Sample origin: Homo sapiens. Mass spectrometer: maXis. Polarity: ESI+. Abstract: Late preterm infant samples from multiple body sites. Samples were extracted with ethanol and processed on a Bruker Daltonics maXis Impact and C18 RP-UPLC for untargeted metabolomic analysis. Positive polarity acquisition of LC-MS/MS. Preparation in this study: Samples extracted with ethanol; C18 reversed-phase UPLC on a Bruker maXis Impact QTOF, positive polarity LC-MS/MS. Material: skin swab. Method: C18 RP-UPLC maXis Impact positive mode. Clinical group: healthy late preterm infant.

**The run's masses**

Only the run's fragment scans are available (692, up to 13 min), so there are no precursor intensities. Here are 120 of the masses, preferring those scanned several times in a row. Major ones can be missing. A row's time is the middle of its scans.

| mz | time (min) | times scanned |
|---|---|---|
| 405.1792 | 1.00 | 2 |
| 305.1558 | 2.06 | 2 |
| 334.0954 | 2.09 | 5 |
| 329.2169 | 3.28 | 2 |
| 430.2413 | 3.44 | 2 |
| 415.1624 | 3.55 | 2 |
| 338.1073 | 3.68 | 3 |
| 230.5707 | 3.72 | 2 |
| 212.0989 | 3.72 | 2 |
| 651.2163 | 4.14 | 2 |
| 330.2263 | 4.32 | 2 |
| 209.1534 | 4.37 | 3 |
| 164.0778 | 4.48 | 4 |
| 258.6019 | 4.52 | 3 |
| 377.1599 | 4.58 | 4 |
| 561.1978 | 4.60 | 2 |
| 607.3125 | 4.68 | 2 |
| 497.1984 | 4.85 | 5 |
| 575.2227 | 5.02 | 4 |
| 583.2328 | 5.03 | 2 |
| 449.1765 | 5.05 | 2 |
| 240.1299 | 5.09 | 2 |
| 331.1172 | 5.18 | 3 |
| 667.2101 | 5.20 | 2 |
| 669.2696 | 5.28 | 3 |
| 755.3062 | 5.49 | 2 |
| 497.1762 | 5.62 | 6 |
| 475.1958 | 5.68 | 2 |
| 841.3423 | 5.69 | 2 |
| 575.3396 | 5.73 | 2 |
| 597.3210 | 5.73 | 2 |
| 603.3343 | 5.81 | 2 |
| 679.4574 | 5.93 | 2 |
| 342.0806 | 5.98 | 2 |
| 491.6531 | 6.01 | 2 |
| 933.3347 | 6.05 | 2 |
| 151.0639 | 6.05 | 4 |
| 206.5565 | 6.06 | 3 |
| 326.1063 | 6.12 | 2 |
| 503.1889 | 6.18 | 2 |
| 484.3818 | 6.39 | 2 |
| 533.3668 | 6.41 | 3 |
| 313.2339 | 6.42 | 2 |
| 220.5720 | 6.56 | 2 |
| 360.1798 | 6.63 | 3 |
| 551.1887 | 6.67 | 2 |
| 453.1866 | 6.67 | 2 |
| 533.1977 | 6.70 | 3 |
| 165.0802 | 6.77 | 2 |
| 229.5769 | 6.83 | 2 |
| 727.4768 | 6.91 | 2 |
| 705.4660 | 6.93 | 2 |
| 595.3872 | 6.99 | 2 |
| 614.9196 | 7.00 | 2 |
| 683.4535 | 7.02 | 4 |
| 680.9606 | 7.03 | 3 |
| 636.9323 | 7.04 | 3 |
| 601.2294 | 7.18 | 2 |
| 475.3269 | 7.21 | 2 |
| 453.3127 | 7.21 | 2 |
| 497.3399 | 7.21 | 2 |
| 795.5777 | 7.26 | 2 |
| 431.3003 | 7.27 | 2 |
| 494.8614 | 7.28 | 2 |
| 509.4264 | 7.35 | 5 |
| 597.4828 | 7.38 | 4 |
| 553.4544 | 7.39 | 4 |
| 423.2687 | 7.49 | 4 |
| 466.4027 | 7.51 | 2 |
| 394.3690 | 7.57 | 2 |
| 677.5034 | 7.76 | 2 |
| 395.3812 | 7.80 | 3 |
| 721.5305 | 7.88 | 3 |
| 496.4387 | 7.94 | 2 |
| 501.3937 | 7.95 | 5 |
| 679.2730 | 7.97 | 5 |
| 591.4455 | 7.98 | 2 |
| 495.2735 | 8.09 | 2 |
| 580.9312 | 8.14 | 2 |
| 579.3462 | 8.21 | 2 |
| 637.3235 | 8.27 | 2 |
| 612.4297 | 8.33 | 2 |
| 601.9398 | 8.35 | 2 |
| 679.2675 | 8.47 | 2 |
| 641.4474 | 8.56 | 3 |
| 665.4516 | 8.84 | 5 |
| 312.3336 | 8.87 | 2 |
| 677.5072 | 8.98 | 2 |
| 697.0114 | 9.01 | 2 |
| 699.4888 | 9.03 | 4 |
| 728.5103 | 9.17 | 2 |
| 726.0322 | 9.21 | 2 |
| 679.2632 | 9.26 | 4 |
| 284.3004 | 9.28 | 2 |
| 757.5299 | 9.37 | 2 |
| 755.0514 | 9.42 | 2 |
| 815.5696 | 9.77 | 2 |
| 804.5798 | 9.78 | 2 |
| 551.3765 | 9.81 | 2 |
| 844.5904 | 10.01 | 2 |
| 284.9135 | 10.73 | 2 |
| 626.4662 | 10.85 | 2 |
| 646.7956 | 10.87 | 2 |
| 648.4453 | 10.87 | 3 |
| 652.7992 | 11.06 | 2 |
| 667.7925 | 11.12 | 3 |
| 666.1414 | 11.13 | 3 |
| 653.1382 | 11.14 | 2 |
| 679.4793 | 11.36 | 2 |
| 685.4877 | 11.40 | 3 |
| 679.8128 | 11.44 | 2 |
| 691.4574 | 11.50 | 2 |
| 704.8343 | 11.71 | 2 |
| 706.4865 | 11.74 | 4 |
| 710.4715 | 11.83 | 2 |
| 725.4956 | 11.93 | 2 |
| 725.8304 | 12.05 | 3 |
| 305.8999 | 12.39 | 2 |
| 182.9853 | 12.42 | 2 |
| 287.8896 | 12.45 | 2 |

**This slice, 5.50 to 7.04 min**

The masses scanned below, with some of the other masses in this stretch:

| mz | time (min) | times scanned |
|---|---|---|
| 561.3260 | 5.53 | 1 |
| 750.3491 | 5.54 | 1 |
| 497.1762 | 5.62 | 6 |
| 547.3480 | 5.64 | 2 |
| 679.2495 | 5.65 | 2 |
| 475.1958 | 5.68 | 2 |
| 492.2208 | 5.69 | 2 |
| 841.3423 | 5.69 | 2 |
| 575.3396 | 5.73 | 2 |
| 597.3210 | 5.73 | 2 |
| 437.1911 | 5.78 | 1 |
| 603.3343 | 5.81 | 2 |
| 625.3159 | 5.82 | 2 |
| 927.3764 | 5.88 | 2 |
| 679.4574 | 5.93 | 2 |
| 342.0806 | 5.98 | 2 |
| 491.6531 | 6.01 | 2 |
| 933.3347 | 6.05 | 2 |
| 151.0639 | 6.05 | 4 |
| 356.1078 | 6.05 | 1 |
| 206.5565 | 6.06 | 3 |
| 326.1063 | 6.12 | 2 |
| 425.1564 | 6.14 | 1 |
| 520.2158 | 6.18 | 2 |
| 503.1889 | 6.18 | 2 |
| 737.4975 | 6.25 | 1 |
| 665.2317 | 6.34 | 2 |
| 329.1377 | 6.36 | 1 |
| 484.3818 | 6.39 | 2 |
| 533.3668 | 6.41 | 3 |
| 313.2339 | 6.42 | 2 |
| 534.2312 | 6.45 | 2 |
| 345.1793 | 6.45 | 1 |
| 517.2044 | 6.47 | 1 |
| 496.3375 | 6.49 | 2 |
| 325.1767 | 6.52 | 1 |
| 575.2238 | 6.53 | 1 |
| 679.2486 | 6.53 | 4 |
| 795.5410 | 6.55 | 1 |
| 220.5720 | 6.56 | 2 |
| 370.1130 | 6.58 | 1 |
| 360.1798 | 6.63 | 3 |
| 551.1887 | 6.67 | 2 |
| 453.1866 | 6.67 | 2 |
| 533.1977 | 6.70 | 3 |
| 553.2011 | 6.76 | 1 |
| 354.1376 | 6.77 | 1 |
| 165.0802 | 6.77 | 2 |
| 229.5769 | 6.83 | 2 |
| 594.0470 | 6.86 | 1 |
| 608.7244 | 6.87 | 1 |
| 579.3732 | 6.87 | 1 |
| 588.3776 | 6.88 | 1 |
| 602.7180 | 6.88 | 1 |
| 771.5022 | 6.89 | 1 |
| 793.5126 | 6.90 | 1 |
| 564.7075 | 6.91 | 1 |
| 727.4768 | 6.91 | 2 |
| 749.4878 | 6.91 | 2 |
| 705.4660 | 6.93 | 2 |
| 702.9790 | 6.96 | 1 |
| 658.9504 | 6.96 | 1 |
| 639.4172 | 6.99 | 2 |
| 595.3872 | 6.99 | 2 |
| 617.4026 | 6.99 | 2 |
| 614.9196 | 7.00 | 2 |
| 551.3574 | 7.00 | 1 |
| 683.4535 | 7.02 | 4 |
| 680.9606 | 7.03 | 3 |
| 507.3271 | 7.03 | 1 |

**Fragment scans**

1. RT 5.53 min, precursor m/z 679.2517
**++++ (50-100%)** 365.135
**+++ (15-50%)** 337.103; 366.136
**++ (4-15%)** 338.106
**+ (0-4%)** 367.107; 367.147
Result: Formula candidates: C40H39O10+ 0.13. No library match.

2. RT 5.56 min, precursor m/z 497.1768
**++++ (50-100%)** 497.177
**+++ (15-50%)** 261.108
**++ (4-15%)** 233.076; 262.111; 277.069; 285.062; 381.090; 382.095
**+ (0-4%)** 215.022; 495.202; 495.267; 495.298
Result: C25H30NaO9+; most likely C25H30O9 as [M+Na]+. No structure assigned. Class: Benzene and substituted derivatives. This scan alone may not settle the call.
Fragment ions:
497.177 C25H30NaO9+ precursor
285.062 C12H13O8+
261.108 C13H18NaO4+

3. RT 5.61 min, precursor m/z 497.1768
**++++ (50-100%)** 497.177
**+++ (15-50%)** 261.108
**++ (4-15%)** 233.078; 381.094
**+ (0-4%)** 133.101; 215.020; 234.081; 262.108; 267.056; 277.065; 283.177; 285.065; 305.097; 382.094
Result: C25H30NaO9+; most likely C25H30O9 as [M+Na]+. No structure assigned. Class: Benzene and substituted derivatives. This scan alone may not settle the call.
Fragment ions:
497.177 C25H30NaO9+ precursor
381.094 C19H18NaO7+
305.097 C14H18NaO6+
261.108 C13H18NaO4+
233.078 C11H14NaO4+
215.020 C8H7O7+

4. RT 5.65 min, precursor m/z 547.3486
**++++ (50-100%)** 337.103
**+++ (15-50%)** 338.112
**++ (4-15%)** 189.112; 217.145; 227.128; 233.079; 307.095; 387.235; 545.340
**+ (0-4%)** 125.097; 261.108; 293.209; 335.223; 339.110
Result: Ion formula probably C28H51O10+. This scan alone may not settle the call. Much of the strong signal is not assigned to this ion.

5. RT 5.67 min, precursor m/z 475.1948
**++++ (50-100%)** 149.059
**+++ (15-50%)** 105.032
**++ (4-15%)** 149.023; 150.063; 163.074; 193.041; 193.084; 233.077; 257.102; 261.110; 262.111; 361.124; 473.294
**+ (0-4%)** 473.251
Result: Appears at about the same time as scan 2, and together they fit one molecule, C25H30O9, as [M+Na]+ there and [M+H]+ here. That would make the ion C25H31O9+.
Fragment ions:
261.110 C15H17O4+
257.102 C12H17O6+
163.074 C10H11O2+
149.059 C9H9O2+
149.023 C8H5O3+
105.032 C7H5O+

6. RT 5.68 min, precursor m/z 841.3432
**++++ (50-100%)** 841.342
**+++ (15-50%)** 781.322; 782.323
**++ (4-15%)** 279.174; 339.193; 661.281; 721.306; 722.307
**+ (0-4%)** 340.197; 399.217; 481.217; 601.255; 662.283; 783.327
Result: Losses from the precursor: C2H4O2 to 781.322, C6H12O6 to 661.281. No formula scored well. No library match.

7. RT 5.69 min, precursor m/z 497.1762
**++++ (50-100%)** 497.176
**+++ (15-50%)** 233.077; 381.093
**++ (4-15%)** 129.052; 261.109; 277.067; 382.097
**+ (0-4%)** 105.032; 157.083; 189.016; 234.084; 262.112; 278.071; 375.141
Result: C25H30NaO9+; most likely C25H30O9 as [M+Na]+. No structure assigned. Class: Benzene and substituted derivatives.
Fragment ions:
497.176 C25H30NaO9+ precursor
381.093 C19H18NaO7+
277.067 C12H14NaO6+
261.109 C13H18NaO4+
233.077 C11H14NaO4+
129.052 C4H10NaO3+

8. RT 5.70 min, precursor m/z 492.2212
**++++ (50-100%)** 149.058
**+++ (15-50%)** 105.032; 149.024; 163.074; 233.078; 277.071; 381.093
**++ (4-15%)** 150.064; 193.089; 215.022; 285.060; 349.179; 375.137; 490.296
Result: Comes out with scan 2, and the two masses fit one molecule, C25H30O9, as [M+Na]+ there and [M+NH4]+ here. The ion is then C25H34NO9+.
Fragment ions:
349.179 C23H25O3+
285.060 C12H13O8+
277.071 C14H13O6+
163.074 C10H11O2+
149.058 C9H9O2+
149.024 C8H5O3+
105.032 C7H5O+

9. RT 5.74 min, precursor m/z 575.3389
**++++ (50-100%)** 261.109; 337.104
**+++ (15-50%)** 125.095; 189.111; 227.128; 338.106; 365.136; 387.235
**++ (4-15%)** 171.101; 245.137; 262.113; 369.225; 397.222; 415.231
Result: Ion formula probably C29H51O11+. Much of the strong signal is not assigned to this ion.

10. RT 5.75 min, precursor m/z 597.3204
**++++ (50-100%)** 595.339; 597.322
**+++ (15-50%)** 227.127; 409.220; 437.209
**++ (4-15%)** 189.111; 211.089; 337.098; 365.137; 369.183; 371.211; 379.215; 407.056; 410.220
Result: Ion formula C29H50NaO11+; adduct and structure open. This scan alone may not settle the call.

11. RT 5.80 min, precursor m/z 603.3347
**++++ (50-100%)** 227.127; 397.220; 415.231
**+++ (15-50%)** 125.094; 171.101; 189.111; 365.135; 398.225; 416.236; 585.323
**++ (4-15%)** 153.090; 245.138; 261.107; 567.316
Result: Ion formula probably C30H51O12+.
Fragment ions:
585.323 C30H49O11+ (loss of H2O)
567.316 C30H47O10+ (loss of 2 H2O)
415.231 C21H35O8+
397.220 C21H33O7+
245.138 C12H21O5+
227.127 C12H19O4+
189.111 C9H17O4+
171.101 C9H15O3+
153.090 C9H13O2+

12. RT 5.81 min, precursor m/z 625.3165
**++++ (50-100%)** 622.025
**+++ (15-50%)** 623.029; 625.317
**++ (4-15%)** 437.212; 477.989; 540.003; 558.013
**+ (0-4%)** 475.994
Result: Ion formula probably C30H50NaO12+. This scan alone may not settle the call. Much of the strong signal is not assigned to this ion.

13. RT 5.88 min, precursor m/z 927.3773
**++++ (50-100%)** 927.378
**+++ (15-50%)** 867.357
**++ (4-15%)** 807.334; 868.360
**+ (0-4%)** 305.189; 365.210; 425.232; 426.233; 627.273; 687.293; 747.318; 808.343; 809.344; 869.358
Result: Losses from the precursor: C2H4O2 to 867.357, C6H12O6 to 747.318. No formula scored well. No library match.

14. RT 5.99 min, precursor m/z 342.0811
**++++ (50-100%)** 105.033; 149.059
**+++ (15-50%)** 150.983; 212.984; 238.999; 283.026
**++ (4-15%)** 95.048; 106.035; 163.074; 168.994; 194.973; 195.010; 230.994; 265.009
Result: Probably not a sample metabolite as such: calcium adduct ion, CaC17H19N2OCl+.

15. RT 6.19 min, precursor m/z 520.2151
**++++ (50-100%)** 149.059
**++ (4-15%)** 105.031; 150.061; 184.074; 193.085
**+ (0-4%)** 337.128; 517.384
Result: C26H34NO10+; most likely C26H30O10 as [M+NH4]+. No structure assigned. This scan alone may not settle the call.
Fragment ions:
193.085 C11H13O3+
149.059 C9H9O2+
Candidates for C26H30O10 [M+NH4]+, with the chance of each:
O=C(CCC(=O)OCCOCCOC(=O)c1ccccc1)OCCOCCOC(=O)c1ccccc1 (in silico): 0.21
not listed: 0.79

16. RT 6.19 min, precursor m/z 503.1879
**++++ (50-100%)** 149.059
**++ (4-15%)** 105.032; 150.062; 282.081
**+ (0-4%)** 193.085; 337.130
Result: Comes out with scan 15, and the two masses fit one molecule, C26H30O10, as [M+NH4]+ there and [M+H]+ here. The ion is then C26H31O10+.
Fragment ions:
149.059 C9H9O2+
105.032 C7H5O+
Candidates for C26H30O10 [M+H]+, with the chance of each:
O=C(CCC(=O)OCCOCCOC(=O)c1ccccc1)OCCOCCOC(=O)c1ccccc1 (in silico): 0.20
not listed: 0.80

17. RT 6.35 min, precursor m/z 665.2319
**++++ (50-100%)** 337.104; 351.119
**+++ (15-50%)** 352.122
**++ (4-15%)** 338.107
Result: Formula candidates: C28H41O18+ 0.31. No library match.

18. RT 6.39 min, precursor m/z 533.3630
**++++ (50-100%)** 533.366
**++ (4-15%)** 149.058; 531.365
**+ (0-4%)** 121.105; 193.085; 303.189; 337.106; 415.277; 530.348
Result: Ion formula probably C26H54NaO9+. This ion alone may not settle the call.

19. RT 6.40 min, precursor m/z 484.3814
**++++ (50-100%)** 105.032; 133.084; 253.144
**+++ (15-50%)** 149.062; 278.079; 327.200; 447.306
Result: Ion formula probably C24H54NO8+. This scan alone may not settle the call.

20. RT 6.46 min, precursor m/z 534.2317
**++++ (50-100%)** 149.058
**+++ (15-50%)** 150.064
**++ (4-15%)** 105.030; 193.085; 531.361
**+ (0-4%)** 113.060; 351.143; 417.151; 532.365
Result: C27H36NO10+; most likely C27H32O10 as [M+NH4]+. No structure assigned. Class: Benzene and substituted derivatives. This scan alone may not settle the call.
Fragment ions:
193.085 C11H13O3+
149.058 C9H9O2+
Candidates for C27H32O10 [M+NH4]+, with the chance of each:
O=C(CCCC(=O)OCCOCCOC(=O)c1ccccc1)OCCOCCOC(=O)c1ccccc1 (in silico): 0.16
not listed: 0.84

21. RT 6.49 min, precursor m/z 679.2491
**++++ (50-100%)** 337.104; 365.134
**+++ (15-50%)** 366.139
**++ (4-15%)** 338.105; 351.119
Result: Ion formula probably C38H40NaO10+. This ion alone may not settle the call.

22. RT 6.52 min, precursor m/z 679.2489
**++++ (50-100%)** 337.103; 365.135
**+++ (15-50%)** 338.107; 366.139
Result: Ion formula probably C38H40NaO10+. This ion alone may not settle the call.

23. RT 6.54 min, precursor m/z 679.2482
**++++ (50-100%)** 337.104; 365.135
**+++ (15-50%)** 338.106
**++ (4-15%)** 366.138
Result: Ion formula probably C38H40NaO10+. This ion alone may not settle the call.

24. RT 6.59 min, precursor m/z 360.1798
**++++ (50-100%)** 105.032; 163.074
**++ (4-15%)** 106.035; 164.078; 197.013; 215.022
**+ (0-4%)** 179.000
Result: Tentatively Di(propylene glycol) dibenzoate, CC(COCC(C)OC(=O)c1ccccc1)OC(=O)c1ccccc1 (C20H22O5, [M+NH4]+). Class: Benzene and substituted derivatives.
Fragment ions:
163.074 C10H11O2+
105.032 C7H5O+
Candidates for C20H22O5 [M+NH4]+, with the chance of each:
Di(propylene glycol) dibenzoate, CC(COCC(C)OC(=O)c1ccccc1)OC(=O)c1ccccc1: 0.62
2-(2-benzoyloxypropoxy)propyl benzoate, CC(COC(=O)c1ccccc1)OCC(C)OC(=O)c1ccccc1: 0.14
2-(1-benzoyloxypropan-2-yloxy)propyl benzoate, CC(COC(=O)c1ccccc1)OC(C)COC(=O)c1ccccc1: 0.06
3-(3-benzoyloxypropoxy)propyl benzoate, O=C(OCCCOCCCOC(=O)c1ccccc1)c1ccccc1: 0.04
not listed: 0.14

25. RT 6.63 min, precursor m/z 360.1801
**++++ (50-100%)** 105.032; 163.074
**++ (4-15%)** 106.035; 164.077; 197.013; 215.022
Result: Tentatively Di(propylene glycol) dibenzoate, CC(COCC(C)OC(=O)c1ccccc1)OC(=O)c1ccccc1 (C20H22O5, [M+NH4]+). Class: Benzene and substituted derivatives.
Fragment ions:
163.074 C10H11O2+
105.032 C7H5O+
Candidates for C20H22O5 [M+NH4]+, with the chance of each:
Di(propylene glycol) dibenzoate, CC(COCC(C)OC(=O)c1ccccc1)OC(=O)c1ccccc1: 0.63
2-(2-benzoyloxypropoxy)propyl benzoate, CC(COC(=O)c1ccccc1)OCC(C)OC(=O)c1ccccc1: 0.14
2-(1-benzoyloxypropan-2-yloxy)propyl benzoate, CC(COC(=O)c1ccccc1)OC(C)COC(=O)c1ccccc1: 0.06
3-(3-benzoyloxypropoxy)propyl benzoate, O=C(OCCCOCCCOC(=O)c1ccccc1)c1ccccc1: 0.04
not listed: 0.13

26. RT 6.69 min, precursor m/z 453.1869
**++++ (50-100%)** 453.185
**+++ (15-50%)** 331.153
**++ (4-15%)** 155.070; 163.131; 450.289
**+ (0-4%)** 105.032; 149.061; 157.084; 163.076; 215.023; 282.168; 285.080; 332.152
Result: Ion formula probably C24H30NaO7+.
Fragment ions:
453.185 C24H30NaO7+ precursor
163.076 C10H11O2+
157.084 C6H14NaO3+
149.061 C9H9O2+
Candidates for C24H30O7 [M+Na]+, with the chance of each:
CC(COCCOCCOCC(C)OC(=O)c1ccccc1)OC(=O)c1ccccc1: 0.26
O=C(OCCCOCCOCCOCCCOC(=O)c1ccccc1)c1ccccc1 (in silico): 0.03
not listed: 0.71

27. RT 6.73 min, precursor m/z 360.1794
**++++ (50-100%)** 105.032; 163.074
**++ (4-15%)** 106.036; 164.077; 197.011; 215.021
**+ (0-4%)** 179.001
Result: Tentatively Di(propylene glycol) dibenzoate, CC(COCC(C)OC(=O)c1ccccc1)OC(=O)c1ccccc1 (C20H22O5, [M+NH4]+). Class: Benzene and substituted derivatives.
Fragment ions:
163.074 C10H11O2+
105.032 C7H5O+
Candidates for C20H22O5 [M+NH4]+, with the chance of each:
Di(propylene glycol) dibenzoate, CC(COCC(C)OC(=O)c1ccccc1)OC(=O)c1ccccc1: 0.62
2-(2-benzoyloxypropoxy)propyl benzoate, CC(COC(=O)c1ccccc1)OCC(C)OC(=O)c1ccccc1: 0.14
2-(1-benzoyloxypropan-2-yloxy)propyl benzoate, CC(COC(=O)c1ccccc1)OC(C)COC(=O)c1ccccc1: 0.06
3-(3-benzoyloxypropoxy)propyl benzoate, O=C(OCCCOCCCOC(=O)c1ccccc1)c1ccccc1: 0.04
not listed: 0.14

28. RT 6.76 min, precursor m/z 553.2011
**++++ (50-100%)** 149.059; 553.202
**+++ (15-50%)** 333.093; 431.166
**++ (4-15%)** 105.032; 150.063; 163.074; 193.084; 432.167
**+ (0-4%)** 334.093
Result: Ion formula probably C28H34NaO10+. This scan alone may not settle the call.
Fragment ions:
553.202 C28H34NaO10+ precursor
333.093 C15H18NaO7+
193.084 C9H14NaO3+
Candidates for C28H34O10 [M+Na]+, with the chance of each:
bis[2-(2-benzoyloxyethoxy)ethyl] hexanedioate, O=C(CCCCC(=O)OCCOCCOC(=O)c1ccccc1)OCCOCCOC(=O)c1ccccc1: 0.26
not listed: 0.74

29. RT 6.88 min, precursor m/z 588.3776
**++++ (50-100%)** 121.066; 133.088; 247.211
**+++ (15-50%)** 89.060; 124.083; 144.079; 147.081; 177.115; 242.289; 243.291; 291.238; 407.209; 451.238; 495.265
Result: By mass alone: 89.060 C4H9O2+. Possible markers: 89.060 (polyethylene glycol unit). No formula scored well. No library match.

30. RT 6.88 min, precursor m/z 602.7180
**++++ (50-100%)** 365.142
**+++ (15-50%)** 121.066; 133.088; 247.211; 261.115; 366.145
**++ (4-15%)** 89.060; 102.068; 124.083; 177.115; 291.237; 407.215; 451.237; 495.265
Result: By mass alone: 89.060 C4H9O2+. No formula scored well. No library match.

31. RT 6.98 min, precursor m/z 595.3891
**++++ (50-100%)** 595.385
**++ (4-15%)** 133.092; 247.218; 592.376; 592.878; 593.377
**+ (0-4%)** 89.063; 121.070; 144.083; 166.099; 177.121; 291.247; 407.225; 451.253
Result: Ion formula probably C31H56NaO9+. This scan alone may not settle the call.

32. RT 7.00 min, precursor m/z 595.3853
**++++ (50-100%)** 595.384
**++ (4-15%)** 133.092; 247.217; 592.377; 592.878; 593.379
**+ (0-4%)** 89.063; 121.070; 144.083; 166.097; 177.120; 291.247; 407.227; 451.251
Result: Ion formula probably C31H56NaO9+. This scan alone may not settle the call.

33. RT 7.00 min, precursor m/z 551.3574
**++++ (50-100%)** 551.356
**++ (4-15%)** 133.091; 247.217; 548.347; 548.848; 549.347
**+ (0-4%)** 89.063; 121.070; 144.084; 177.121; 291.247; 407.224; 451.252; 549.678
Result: Ion formula probably C29H52NaO8+. This ion alone may not settle the call.

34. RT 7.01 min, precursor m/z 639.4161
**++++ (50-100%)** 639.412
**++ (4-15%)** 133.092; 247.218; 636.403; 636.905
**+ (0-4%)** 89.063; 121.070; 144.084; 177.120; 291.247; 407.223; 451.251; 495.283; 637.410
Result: Ion formula probably C33H60NaO10+. This scan alone may not settle the call.

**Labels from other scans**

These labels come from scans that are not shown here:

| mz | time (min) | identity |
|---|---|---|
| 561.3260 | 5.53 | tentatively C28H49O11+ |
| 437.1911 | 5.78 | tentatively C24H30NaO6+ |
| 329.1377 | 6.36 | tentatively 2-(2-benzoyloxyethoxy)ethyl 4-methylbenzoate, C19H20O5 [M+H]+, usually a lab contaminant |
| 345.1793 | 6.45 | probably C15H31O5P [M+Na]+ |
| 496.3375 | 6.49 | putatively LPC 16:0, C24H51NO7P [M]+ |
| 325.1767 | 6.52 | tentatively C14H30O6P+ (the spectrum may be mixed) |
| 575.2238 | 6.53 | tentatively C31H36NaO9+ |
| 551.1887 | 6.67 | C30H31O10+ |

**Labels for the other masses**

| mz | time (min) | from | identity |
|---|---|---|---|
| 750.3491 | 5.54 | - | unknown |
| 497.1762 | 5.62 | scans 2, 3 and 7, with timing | probably [M+Na]+ of the molecule that gives 475.1958 (C25H30O9) |
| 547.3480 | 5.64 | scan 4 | tentatively C28H51O10+ (the spectrum may be mixed) |
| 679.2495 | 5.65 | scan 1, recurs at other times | unknown (perhaps background, or a peak's tail) |
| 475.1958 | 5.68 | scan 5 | probably C25H30O9 [M+H]+ |
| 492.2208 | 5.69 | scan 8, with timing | probably [M+NH4]+ of the molecule that gives 475.1958 (C25H30O9) |
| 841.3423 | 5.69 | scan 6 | unknown |
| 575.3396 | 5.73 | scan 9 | tentatively C29H51O11+ (the spectrum may be mixed) |
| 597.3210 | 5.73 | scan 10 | probably C29H50NaO11+ |
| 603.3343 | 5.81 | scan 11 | tentatively C30H51O12+ |
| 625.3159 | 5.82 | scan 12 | tentatively C30H50NaO12+ (the spectrum may be mixed) |
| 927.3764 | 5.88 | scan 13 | unknown |
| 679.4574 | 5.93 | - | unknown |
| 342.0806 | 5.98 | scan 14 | probably a calcium adduct ion |
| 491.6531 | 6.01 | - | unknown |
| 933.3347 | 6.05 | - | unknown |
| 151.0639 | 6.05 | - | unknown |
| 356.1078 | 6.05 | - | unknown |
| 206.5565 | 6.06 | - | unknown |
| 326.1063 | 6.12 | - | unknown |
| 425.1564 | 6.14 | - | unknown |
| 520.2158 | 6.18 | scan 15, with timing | probably [M+NH4]+ of the molecule that gives 503.1889 (C26H30O10) |
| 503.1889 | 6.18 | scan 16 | probably C26H30O10 [M+H]+ |
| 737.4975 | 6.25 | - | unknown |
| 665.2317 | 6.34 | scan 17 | unknown |
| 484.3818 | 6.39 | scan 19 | tentatively C24H54NO8+ |
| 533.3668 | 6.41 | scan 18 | tentatively C26H54NaO9+ |
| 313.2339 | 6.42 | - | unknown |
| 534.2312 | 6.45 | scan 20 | probably C27H32O10 [M+NH4]+ |
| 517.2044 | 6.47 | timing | probably [M+H]+ of the molecule that gives 534.2312 (C27H32O10) |
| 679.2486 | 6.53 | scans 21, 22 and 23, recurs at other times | tentatively C38H40NaO10+ (perhaps background, or a peak's tail) |
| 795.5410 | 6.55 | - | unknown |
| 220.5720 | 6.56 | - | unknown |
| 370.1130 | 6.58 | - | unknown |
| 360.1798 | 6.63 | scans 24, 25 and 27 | tentatively Di(propylene glycol) dibenzoate, C20H22O5 [M+NH4]+, usually a lab contaminant |
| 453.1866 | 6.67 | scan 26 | tentatively C24H30NaO7+ |
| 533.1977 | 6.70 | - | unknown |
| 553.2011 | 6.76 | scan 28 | tentatively C28H34NaO10+ |
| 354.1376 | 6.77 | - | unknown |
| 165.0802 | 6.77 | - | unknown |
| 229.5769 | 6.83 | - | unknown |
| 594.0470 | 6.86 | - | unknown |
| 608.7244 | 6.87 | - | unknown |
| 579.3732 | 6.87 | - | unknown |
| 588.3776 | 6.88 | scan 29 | unknown |
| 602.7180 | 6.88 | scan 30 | unknown |
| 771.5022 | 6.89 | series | likely a PEG-type polymer or detergent, one of a series with steps of C2H4O |
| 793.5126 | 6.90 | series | likely a PEG-type polymer or detergent, one of a series with steps of C2H4O |
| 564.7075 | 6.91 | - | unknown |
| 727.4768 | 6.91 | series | likely a PEG-type polymer or detergent, one of a series with steps of C2H4O |
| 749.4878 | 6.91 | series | likely a PEG-type polymer or detergent, one of a series with steps of C2H4O |
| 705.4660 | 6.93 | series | likely a PEG-type polymer or detergent, one of a series with steps of C2H4O |
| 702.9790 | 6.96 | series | likely a PEG-type polymer or detergent, one of a series with steps of C2H4O |
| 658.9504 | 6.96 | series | likely a PEG-type polymer or detergent, one of a series with steps of C2H4O |
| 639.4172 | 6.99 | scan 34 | tentatively C33H60NaO10+ |
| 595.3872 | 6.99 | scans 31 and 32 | tentatively C31H56NaO9+ |
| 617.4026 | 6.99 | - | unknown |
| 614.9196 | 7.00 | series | likely a PEG-type polymer or detergent, one of a series with steps of C2H4O |
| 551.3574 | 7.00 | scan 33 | tentatively C29H52NaO8+ |
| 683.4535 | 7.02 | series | likely a PEG-type polymer or detergent, one of a series with steps of C2H4O |
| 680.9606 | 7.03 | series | likely a PEG-type polymer or detergent, one of a series with steps of C2H4O |
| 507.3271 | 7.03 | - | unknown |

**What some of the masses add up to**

- At 5.68 min, 3 masses probably come from one molecule, C25H30O9: 475.1958 [M+H]+, 497.1762 [M+Na]+ and 492.2208 [M+NH4]+.
- At 6.18 min, 2 masses probably come from one molecule, C26H30O10: 503.1889 [M+H]+ and 520.2158 [M+NH4]+.
- At 6.45 min, 2 masses probably come from one molecule, C27H32O10: 534.2312 [M+NH4]+ and 517.2044 [M+H]+.